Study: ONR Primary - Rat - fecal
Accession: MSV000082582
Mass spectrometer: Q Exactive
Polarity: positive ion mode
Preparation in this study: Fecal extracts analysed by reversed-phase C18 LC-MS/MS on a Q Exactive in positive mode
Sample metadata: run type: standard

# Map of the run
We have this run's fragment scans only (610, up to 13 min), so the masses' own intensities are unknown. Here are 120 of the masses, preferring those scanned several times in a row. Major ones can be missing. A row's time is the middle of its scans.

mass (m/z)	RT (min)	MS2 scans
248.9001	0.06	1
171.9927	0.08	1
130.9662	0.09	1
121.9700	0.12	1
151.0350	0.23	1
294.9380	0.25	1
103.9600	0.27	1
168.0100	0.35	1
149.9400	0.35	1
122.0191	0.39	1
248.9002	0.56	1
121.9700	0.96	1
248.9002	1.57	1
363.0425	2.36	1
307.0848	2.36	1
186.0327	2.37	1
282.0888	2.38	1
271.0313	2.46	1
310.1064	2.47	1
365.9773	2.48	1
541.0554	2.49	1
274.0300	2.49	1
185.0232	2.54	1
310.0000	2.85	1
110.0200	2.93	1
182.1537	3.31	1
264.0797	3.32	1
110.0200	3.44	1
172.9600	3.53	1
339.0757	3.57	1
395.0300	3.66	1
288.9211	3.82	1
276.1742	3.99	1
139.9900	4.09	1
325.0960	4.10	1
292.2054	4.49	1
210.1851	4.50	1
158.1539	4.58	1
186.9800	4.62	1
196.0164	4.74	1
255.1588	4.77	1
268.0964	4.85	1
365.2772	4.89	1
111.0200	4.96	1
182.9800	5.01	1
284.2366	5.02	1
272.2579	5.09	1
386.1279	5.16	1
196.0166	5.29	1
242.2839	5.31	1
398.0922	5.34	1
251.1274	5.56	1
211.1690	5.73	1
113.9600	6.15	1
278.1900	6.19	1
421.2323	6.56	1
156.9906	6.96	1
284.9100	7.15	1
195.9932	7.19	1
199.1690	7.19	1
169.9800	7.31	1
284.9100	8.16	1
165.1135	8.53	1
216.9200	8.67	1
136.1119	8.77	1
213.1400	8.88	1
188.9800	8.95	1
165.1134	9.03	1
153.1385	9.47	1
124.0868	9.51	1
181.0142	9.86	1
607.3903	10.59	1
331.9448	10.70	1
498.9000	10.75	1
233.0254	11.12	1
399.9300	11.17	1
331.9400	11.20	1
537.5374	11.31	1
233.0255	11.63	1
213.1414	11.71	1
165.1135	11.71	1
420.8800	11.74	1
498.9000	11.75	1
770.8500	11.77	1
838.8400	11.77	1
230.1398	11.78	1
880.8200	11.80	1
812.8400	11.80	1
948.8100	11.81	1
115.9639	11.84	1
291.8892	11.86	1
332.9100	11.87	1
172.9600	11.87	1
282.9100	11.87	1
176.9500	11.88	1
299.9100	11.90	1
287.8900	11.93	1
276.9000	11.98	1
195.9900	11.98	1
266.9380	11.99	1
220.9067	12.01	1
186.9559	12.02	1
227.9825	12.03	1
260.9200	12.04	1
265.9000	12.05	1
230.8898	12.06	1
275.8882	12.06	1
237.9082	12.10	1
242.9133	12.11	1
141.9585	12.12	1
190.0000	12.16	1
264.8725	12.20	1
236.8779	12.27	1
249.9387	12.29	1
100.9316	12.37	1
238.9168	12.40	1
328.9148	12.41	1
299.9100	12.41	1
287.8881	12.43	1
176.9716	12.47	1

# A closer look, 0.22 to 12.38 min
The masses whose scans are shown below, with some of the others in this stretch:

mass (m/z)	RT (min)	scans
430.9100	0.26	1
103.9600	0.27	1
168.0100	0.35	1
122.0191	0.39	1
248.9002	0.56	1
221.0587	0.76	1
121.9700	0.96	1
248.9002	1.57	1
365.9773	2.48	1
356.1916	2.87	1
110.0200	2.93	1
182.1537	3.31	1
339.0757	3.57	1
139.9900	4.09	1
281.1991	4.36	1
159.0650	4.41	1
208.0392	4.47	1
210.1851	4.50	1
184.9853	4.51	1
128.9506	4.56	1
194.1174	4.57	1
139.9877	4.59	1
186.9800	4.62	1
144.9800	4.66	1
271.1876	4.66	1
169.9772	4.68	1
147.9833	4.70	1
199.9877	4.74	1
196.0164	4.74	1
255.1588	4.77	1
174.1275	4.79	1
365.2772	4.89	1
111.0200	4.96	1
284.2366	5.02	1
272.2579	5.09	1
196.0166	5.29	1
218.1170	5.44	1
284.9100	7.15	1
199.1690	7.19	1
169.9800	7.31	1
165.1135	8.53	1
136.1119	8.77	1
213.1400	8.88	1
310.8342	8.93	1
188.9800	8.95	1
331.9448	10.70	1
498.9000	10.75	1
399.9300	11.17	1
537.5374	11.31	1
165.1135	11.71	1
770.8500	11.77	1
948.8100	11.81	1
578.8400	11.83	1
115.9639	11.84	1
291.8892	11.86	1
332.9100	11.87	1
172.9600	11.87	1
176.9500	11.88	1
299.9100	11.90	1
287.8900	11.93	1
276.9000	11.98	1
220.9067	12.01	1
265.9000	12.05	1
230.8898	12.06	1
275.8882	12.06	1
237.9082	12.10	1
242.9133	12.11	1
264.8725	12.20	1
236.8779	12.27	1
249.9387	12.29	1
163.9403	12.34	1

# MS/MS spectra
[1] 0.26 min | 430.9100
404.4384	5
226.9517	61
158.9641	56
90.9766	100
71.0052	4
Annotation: Reads as salt cluster ion. Estimated probability 0.80.

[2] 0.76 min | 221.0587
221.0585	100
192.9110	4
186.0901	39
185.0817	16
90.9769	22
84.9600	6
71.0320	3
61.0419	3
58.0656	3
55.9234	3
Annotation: Ion C10H10ClN4+, likely [M+H]+ of C10H9ClN4; structure open. This scan alone may not settle the call. Estimated probability 0.86.
Possible structures for C10H9ClN4 [M+H]+ (probability): 4-N-(5-chloropyrimidin-2-yl)benzene-1,4-diamine, Nc1ccc(Nc2ncc(Cl)cn2)cc1 0.24; Nc1ccc(Nc2nccc(Cl)n2)cc1 (in silico) 0.11; 4-N-(6-chloropyridazin-3-yl)benzene-1,4-diamine, Nc1ccc(Nc2ccc(Cl)nn2)cc1 0.03; other 0.62
Annotated peaks: 185.0817: C10H9N4+ (loss of HCl); 186.0901: C10H10N4+•; 221.0585: precursor

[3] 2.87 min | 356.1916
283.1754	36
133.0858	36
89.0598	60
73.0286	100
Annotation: Ion C14H30NO9+, likely [M+NH4]+ of C14H26O9; structure open. Estimated probability 0.80.
Possible structures for C14H26O9 [M+NH4]+ (probability): O=C(O)CCOCCOCCOCCOCCOCCC(=O)O 0.19; O=COCCOCCOCCOCCOCCOCCOC=O (in silico) 0.14; other 0.67
Annotated peaks: 73.0286: C3H5O2+; 89.0598: C4H9O2+; 133.0858: C6H13O3+; 283.1754: C12H27O7+ (loss of C2H3NO2)

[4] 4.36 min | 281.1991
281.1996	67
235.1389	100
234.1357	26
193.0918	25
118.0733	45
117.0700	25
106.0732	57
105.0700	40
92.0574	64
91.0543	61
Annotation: Formula: undetermined. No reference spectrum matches.

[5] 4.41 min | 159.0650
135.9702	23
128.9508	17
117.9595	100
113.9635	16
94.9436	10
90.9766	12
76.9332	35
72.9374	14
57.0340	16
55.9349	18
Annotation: Ion C7H11O4+, likely [M+H]+ of C7H10O4; structure open. Some main peaks are unassigned, so the spectrum may be mixed.

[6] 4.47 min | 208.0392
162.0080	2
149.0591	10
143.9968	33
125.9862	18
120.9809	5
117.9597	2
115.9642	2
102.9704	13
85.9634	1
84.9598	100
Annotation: Probably not a sample metabolite as such: calcium adduct ion, CaC7H10N3O2+. Estimated probability 0.80.

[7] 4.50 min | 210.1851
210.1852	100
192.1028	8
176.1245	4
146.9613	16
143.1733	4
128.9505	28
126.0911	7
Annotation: Reads as inorganic or metal-containing ion. This scan alone may not settle the call. Estimated probability 0.78.

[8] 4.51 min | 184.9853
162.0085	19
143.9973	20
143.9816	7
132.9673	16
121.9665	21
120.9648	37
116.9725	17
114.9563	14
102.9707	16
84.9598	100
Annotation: Reads as inorganic or metal-containing ion. Estimated probability 0.80.

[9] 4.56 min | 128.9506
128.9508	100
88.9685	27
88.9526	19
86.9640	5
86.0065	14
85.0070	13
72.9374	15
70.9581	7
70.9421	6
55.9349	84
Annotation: Reads as inorganic or metal-containing ion. Estimated probability 0.80.

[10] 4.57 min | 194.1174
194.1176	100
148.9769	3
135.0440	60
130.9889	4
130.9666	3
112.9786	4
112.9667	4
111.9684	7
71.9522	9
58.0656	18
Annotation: Ion C11H16NO2+, likely [M]+ of C11H16NO2; structure open. Estimated probability 0.81.
Possible structures for C11H16NO2 [M]+ (probability): (4-carboxyphenyl)methyl-trimethylazanium, C[N+](C)(C)Cc1ccc(C(=O)O)cc1 0.48; (3-carboxyphenyl)methyl-trimethylazanium, C[N+](C)(C)Cc1cccc(C(=O)O)c1 0.03; other 0.49
Annotated peaks: 58.0656: C3H8N+; 135.0440: C8H7O2+ (loss of C3H9N); 194.1176: precursor

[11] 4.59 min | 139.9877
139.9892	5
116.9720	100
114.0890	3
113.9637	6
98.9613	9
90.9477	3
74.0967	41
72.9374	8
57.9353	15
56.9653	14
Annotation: Reads as inorganic or metal-containing ion. This scan alone may not settle the call. Estimated probability 0.78.

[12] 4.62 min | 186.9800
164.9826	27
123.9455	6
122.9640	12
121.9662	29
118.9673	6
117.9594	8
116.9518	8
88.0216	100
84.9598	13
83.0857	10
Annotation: Reads as inorganic or metal-containing ion. This scan alone may not settle the call. Estimated probability 0.73.

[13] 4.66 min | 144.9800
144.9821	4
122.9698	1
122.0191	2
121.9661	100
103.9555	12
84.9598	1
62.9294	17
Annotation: Reads as inorganic or metal-containing ion. This scan alone may not settle the call. Estimated probability 0.78.

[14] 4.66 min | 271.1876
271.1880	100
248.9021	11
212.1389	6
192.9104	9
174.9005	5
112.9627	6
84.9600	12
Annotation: Reads as inorganic or metal-containing ion. Estimated probability 0.80.

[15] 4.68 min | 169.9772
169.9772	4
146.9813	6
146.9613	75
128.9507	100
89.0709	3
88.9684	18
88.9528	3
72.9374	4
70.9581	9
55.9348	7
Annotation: Reads as inorganic or metal-containing ion. Estimated probability 0.80.

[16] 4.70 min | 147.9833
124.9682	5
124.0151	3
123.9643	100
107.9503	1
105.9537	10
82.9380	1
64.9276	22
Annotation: Reads as inorganic or metal-containing ion. Estimated probability 0.80.

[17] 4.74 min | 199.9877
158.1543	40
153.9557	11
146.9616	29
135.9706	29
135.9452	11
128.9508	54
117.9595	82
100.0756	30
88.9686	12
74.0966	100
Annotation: Reads as inorganic or metal-containing ion. Estimated probability 0.80.

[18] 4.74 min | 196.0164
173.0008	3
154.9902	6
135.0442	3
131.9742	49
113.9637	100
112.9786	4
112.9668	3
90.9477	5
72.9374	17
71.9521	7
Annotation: Reads as inorganic or metal-containing ion. Estimated probability 0.80.

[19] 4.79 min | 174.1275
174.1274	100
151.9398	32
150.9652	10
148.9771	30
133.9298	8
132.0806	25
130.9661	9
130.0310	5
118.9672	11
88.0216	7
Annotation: Reads as inorganic or metal-containing ion. Estimated probability 0.80.

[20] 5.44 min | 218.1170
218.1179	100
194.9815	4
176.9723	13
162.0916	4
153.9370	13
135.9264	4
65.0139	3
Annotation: Best ion formula, uncertain: C13H16NO2+. Another ion of the same compound would help confirm this.

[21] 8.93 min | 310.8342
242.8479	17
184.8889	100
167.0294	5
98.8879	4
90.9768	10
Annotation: Reads as inorganic or metal-containing ion. Estimated probability 0.80.

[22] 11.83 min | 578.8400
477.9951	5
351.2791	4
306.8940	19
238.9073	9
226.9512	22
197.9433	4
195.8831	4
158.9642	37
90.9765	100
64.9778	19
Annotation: Reads as inorganic or metal-containing ion. Estimated probability 0.80.

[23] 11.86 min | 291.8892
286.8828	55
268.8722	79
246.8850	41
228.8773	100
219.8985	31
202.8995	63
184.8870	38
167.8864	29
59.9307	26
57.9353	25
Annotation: Reads as inorganic or metal-containing ion. Estimated probability 0.80.

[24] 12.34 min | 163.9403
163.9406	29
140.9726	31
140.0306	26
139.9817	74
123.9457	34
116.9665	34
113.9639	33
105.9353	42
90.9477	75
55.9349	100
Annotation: Reads as inorganic or metal-containing ion. Estimated probability 0.80.

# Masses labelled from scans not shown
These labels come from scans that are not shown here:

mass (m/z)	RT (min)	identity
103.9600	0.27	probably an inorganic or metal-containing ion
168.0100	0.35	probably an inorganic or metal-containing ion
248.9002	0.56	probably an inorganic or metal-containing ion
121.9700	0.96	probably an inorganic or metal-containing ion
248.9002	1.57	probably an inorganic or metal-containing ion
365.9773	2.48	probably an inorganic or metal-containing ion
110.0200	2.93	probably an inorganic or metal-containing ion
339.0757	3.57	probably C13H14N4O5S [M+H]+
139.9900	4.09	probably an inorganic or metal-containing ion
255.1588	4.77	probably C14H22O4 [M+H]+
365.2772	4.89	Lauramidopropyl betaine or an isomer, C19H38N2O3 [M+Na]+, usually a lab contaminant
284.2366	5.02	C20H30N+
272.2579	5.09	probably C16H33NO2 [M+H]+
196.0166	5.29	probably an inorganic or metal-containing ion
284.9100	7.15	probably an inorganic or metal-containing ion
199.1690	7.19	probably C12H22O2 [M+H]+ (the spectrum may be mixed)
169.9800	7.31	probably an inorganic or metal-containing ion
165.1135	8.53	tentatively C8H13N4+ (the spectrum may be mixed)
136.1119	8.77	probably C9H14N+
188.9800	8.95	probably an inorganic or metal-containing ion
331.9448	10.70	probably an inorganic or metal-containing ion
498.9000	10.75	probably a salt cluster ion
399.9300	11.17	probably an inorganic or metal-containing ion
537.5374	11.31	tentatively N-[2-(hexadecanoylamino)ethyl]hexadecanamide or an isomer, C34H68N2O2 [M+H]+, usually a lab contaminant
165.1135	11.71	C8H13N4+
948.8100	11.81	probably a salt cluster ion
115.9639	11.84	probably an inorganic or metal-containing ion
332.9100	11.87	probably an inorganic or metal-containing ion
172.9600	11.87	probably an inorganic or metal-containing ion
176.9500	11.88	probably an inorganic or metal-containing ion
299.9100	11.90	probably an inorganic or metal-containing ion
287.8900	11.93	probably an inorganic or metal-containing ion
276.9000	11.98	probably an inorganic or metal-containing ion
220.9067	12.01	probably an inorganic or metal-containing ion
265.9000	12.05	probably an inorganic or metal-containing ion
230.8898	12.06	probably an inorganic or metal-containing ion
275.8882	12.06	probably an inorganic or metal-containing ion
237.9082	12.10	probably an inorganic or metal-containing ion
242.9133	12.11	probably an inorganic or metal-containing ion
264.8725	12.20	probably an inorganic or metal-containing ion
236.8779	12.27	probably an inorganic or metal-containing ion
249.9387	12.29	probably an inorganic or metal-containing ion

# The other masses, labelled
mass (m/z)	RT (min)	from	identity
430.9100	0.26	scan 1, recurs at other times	probably a salt cluster ion (perhaps background, or a peak's tail)
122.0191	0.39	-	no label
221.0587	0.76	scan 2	probably C10H9ClN4 [M+H]+
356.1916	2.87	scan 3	probably C14H26O9 [M+NH4]+
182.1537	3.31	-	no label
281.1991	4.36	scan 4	no label
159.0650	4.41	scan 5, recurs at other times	probably C7H10O4 [M+H]+ (the spectrum may be mixed) (perhaps background, or a peak's tail)
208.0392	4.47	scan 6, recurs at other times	probably a calcium adduct ion (perhaps background, or a peak's tail)
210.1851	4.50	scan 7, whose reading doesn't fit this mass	no label
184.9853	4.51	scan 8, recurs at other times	probably an inorganic or metal-containing ion (perhaps background, or a peak's tail)
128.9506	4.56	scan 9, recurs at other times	probably an inorganic or metal-containing ion (perhaps background, or a peak's tail)
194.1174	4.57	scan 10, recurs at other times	probably C11H16NO2 [M]+ (perhaps background, or a peak's tail)
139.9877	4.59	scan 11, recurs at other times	probably an inorganic or metal-containing ion (perhaps background, or a peak's tail)
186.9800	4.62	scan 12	probably an inorganic or metal-containing ion
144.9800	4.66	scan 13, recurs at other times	probably an inorganic or metal-containing ion (perhaps background, or a peak's tail)
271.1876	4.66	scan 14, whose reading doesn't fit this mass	no label
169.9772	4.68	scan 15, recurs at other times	probably an inorganic or metal-containing ion (perhaps background, or a peak's tail)
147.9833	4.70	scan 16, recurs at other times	probably an inorganic or metal-containing ion (perhaps background, or a peak's tail)
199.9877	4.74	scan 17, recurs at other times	probably an inorganic or metal-containing ion (perhaps background, or a peak's tail)
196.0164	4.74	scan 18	probably an inorganic or metal-containing ion
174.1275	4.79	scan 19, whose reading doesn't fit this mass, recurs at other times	no label (perhaps background, or a peak's tail)
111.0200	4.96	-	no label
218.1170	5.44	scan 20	tentatively C13H16NO2+
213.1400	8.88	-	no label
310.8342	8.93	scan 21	probably an inorganic or metal-containing ion
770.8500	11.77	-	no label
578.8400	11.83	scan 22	probably an inorganic or metal-containing ion
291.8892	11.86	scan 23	probably an inorganic or metal-containing ion
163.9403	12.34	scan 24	probably an inorganic or metal-containing ion